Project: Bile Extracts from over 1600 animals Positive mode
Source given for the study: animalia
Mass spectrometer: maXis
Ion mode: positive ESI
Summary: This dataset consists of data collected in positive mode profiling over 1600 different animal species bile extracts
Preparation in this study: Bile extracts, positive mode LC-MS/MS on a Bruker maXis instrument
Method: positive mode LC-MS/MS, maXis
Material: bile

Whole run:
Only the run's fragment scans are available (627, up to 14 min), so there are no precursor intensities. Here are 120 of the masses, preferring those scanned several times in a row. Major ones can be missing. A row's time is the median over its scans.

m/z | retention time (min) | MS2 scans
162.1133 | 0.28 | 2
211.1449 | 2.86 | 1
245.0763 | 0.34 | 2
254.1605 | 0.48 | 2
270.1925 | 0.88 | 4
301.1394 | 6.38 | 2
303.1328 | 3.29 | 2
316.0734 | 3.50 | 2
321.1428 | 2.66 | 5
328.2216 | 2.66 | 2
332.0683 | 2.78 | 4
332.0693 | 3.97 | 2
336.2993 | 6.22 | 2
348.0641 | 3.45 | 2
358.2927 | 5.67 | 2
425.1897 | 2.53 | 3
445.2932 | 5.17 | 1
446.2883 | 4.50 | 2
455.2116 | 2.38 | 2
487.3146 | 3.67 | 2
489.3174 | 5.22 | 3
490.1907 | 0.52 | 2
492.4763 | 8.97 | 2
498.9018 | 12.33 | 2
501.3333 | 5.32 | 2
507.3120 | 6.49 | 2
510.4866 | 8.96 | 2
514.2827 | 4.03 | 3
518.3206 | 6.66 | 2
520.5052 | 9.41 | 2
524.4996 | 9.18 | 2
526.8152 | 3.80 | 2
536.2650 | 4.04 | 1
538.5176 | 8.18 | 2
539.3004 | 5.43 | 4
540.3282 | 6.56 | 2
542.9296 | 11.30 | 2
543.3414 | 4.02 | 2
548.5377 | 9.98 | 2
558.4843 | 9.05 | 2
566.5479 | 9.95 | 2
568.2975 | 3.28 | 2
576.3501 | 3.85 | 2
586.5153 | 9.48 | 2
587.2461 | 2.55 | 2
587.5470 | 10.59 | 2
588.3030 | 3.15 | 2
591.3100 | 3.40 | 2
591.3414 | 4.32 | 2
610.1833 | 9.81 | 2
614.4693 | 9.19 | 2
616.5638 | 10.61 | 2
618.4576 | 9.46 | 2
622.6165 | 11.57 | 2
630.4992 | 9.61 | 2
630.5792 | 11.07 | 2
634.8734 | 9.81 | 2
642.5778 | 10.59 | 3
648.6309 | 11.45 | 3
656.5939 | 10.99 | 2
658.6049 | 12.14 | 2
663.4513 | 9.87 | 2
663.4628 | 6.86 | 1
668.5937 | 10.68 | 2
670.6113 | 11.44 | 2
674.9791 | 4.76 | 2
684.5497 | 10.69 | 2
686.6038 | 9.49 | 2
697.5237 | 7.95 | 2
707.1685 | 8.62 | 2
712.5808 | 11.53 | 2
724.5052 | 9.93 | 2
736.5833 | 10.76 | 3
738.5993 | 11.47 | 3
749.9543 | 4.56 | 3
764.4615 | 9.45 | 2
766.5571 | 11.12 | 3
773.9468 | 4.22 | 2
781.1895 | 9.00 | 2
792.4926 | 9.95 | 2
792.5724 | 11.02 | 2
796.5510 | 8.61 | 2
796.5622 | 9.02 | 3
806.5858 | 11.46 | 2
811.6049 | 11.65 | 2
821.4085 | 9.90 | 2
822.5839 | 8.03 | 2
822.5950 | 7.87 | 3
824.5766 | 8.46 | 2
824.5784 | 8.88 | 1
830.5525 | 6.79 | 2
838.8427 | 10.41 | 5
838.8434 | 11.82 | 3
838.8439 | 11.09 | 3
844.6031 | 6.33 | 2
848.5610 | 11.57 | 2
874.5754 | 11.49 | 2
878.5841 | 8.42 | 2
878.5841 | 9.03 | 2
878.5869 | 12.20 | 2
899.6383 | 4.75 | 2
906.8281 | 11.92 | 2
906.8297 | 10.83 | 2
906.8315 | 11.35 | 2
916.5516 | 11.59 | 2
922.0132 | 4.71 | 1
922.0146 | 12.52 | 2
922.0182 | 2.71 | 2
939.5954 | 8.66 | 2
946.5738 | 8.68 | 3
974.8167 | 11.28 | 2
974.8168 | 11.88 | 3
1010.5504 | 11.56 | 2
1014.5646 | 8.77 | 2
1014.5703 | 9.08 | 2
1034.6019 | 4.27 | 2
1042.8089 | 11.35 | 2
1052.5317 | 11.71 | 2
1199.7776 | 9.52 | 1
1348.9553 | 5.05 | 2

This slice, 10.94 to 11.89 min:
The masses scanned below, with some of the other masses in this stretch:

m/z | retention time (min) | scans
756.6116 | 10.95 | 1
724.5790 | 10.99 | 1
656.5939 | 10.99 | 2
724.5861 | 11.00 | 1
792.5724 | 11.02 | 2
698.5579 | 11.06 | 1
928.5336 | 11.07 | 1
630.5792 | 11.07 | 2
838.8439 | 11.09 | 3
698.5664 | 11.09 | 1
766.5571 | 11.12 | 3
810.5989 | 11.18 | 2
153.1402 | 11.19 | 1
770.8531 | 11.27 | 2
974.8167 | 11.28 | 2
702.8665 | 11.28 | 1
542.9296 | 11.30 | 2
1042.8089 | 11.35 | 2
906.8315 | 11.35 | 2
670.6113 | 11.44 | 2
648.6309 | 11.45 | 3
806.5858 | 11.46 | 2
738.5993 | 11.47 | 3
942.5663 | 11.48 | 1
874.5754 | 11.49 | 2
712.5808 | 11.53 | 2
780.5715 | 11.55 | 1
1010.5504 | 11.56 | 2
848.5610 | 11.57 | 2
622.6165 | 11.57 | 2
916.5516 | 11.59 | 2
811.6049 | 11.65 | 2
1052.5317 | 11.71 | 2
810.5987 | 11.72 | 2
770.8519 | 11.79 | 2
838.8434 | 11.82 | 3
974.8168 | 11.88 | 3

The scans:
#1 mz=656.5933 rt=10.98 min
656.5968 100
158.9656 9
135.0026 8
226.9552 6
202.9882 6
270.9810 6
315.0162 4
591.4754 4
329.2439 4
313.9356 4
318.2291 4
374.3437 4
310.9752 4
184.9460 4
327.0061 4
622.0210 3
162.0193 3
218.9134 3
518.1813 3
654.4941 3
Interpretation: Best ion formula, uncertain: C41H79NNaO3+. This ion alone may not settle the call.

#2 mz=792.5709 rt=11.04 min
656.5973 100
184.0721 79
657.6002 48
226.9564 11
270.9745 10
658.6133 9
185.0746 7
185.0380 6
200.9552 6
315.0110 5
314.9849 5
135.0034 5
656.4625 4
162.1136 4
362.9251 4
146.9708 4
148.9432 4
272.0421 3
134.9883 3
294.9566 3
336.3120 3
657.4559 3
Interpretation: Best ion formula, uncertain: C42H83NO10P+. (p = 0.84). Likely class: Glycerophospholipids.
Peaks:
  184.0721 = C5H15NO4P+
  162.1136 = C7H16NO3+

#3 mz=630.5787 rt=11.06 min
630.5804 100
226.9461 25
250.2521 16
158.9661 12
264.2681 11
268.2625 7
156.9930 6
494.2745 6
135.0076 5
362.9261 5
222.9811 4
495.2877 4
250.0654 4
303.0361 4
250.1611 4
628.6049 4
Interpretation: Best ion formula, uncertain: C39H77NNaO3+. A better scan would help confirm this.

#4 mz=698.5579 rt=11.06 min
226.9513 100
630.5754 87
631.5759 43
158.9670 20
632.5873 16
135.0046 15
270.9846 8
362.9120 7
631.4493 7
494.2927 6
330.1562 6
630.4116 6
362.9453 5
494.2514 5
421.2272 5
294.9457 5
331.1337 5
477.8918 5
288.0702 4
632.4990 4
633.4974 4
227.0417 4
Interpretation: Reads as inorganic or metal-containing ion. (p = 0.80)

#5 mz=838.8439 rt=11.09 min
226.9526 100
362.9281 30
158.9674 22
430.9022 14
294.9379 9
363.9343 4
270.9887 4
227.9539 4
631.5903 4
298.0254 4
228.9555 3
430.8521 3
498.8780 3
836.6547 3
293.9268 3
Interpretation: Reads as salt cluster ion. (p = 0.89)

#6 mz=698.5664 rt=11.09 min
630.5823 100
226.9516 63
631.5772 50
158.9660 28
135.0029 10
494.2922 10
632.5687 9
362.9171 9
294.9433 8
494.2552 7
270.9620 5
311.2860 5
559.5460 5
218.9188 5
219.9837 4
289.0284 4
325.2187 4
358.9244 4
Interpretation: Reads as inorganic or metal-containing ion. (p = 0.80)

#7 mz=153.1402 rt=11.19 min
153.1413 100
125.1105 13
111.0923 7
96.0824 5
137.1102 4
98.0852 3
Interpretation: Mass differences fit C2H4 to 125.1105. Low-mass fragments fit 96.0824 C6H10N+. No confident formula. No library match.

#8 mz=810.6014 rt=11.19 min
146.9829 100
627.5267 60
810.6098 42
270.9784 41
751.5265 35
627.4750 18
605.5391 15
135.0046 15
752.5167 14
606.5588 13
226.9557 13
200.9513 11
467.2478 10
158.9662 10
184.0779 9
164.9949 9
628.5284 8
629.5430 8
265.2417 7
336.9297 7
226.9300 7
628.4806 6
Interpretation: Likely the lipid PC 38:4 (C46H84NO8P, [M+H]+). (p = 0.76).
Peaks:
  752.5167 = C42H75NO8P+ (loss of C4H10)
  751.5265 = C43H76O8P+ (loss of C3H9N)
  627.4750 = C36H68O6P+
  184.0779 = C12H10NO+
  164.9949 = C4H6O5P+
  146.9829 = C4H4O4P+

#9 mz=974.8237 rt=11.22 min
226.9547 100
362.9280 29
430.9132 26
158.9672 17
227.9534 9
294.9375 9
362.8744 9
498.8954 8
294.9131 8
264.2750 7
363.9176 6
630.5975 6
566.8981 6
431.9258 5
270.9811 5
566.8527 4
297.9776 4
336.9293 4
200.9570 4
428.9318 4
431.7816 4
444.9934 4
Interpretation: Best ion formula, uncertain: C63H108NO6+. A better scan would help confirm this. Some main peaks are unassigned, so the spectrum may be mixed.

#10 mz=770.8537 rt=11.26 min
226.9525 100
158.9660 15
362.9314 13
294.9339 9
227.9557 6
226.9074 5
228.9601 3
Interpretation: Reads as salt cluster ion. (p = 0.90)

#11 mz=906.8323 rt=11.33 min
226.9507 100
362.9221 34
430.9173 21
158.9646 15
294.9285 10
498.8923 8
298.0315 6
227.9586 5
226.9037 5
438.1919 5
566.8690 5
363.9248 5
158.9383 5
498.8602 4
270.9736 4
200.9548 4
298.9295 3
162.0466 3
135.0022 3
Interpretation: Reads as salt cluster ion (C13H13O26Na14+). A better scan would help confirm this. (p = 0.88)

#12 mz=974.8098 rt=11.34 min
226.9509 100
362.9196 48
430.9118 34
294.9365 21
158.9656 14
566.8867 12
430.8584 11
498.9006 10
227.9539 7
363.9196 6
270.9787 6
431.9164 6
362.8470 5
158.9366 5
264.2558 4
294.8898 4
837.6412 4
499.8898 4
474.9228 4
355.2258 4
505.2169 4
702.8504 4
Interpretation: Best ion formula, uncertain: C63H108NO6+. A better scan would help confirm this. Some main peaks are unassigned, so the spectrum may be mixed.

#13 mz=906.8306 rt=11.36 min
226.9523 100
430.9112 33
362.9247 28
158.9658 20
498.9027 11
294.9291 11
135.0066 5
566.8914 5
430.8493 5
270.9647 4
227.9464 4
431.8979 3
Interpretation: Reads as salt cluster ion. (p = 0.90)

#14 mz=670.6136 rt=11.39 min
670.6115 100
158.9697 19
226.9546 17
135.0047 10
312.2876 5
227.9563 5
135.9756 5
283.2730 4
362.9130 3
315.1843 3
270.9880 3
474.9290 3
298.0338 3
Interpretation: Best ion formula, uncertain: C44H80NO3+. A better scan would help confirm this.

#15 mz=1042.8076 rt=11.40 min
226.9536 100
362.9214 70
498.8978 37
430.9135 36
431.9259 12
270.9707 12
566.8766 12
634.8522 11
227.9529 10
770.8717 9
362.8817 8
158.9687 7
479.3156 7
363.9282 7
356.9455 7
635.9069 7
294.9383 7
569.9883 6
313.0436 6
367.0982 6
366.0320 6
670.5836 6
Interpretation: Reads as salt cluster ion. (p = 0.94)

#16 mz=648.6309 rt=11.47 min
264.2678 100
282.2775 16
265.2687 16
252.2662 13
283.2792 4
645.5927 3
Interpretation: Tentatively the lipid Cer 42:2;O2 (C42H81NO3, [M+H]+). A better scan would help confirm this. (p = 0.69).
Peaks:
  282.2775 = C18H36NO+
  264.2678 = C18H34N+

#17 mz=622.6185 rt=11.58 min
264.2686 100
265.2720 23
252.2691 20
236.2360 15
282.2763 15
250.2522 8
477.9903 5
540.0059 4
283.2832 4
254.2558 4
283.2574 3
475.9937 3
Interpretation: Ion C40H80NO3+, likely [M+H]+ of C40H79NO3; structure open. (p = 0.91). Likely class: Sphingolipids. A better scan would help confirm this.
Peaks:
  264.2686 = C18H34N+
  252.2691 = C17H34N+
  250.2522 = C17H32N+
  236.2360 = C16H30N+

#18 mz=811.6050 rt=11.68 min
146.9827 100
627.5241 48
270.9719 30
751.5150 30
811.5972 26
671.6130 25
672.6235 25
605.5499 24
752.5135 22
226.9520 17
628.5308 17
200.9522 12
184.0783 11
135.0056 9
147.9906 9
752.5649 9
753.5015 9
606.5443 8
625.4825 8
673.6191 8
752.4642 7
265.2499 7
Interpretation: Best ion formula, uncertain: C46H85NO8P+. The selected precursor is its M+1 isotope peak.

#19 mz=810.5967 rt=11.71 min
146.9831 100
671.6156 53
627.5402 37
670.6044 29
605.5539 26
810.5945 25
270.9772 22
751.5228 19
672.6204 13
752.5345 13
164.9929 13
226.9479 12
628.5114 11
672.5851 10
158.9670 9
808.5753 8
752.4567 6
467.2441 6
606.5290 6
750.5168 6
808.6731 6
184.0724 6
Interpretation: Likely the lipid PC 38:4 (C46H84NO8P, [M+H]+). (p = 0.76).
Peaks:
  810.5945 = C46H85NO8P+ (precursor)
  751.5228 = C43H76O8P+ (loss of C3H9N)
  627.5402 = C41H71O4+
  605.5539 = C39H73O4+
  184.0724 = C5H15NO4P+
  146.9831 = C4H4O4P+

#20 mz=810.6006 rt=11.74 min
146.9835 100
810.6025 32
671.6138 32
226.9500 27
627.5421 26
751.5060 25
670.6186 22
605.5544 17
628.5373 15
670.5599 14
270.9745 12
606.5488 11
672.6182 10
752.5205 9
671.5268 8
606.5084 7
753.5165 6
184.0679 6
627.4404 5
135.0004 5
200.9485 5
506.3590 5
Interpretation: Likely the lipid PC 38:4 (C46H84NO8P, [M+H]+). (p = 0.76).
Peaks:
  810.6025 = C46H85NO8P+ (precursor)
  752.5205 = C42H75NO8P+ (loss of C4H10)
  670.6186 = C44H80NO3+
  627.4404 = C35H64O7P+
  606.5488 = C38H72NO4+
  605.5544 = C39H73O4+
  506.3590 = C26H53NO6P+
  146.9835 = C4H4O4P+

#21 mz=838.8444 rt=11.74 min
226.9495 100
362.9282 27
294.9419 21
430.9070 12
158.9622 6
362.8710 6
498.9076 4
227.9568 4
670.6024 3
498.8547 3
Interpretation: Reads as salt cluster ion. (p = 0.89)

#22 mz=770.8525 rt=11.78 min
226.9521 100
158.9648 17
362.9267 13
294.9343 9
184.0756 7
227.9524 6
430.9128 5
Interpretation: Reads as salt cluster ion. (p = 0.90)

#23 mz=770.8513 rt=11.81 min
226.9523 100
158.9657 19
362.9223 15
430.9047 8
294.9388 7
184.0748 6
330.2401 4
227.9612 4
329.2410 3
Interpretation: Reads as salt cluster ion. (p = 0.90)

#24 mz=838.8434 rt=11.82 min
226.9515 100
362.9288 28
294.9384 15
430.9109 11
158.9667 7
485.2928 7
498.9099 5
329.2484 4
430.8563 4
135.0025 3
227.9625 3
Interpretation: Reads as salt cluster ion. (p = 0.89)

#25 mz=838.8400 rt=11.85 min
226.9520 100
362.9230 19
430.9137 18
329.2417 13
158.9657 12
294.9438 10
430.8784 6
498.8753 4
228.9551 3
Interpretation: Reads as salt cluster ion. (p = 0.89)

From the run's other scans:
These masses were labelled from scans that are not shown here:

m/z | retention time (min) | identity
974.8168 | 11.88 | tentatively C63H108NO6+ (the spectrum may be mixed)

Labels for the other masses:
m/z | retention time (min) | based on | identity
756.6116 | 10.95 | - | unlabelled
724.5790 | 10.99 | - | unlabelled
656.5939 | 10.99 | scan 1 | tentatively C41H79NNaO3+
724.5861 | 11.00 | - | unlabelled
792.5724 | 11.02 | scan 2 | tentatively C42H83NO10P+
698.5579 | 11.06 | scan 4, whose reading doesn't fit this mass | unlabelled
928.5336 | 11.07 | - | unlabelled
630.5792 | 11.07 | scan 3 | tentatively C39H77NNaO3+
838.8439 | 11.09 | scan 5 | probably a salt cluster ion
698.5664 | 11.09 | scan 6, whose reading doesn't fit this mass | unlabelled
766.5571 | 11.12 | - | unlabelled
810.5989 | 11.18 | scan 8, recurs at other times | likely PC 38:4, C46H84NO8P [M+H]+ (perhaps background, or a peak's tail)
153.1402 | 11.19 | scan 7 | unlabelled
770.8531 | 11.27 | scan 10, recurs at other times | probably a salt cluster ion (perhaps background, or a peak's tail)
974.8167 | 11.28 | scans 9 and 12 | tentatively C63H108NO6+ (the spectrum may be mixed)
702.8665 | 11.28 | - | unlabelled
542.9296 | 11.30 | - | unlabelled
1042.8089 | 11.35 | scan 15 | probably a salt cluster ion
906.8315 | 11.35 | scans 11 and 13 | probably a salt cluster ion
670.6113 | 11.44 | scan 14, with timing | tentatively C44H80NO3+, though it may just be [M+Na]+ of the molecule that gives 648.6309 (tentatively Cer 42:2;O2)
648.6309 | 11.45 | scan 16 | tentatively Cer 42:2;O2, C42H81NO3 [M+H]+
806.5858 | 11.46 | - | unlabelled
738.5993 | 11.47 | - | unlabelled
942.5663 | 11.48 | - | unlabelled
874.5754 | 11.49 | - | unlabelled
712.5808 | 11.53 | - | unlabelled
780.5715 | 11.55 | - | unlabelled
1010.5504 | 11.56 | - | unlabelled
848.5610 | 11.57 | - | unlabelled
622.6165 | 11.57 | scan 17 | probably C40H79NO3 [M+H]+
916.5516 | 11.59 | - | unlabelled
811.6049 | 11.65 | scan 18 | perhaps an isotope peak of C46H85NO8P+
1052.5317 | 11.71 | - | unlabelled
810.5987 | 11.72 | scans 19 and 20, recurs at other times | likely PC 38:4, C46H84NO8P [M+H]+ (perhaps background, or a peak's tail)
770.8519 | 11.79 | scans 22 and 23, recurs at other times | probably a salt cluster ion (perhaps background, or a peak's tail)
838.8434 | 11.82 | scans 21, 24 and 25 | probably a salt cluster ion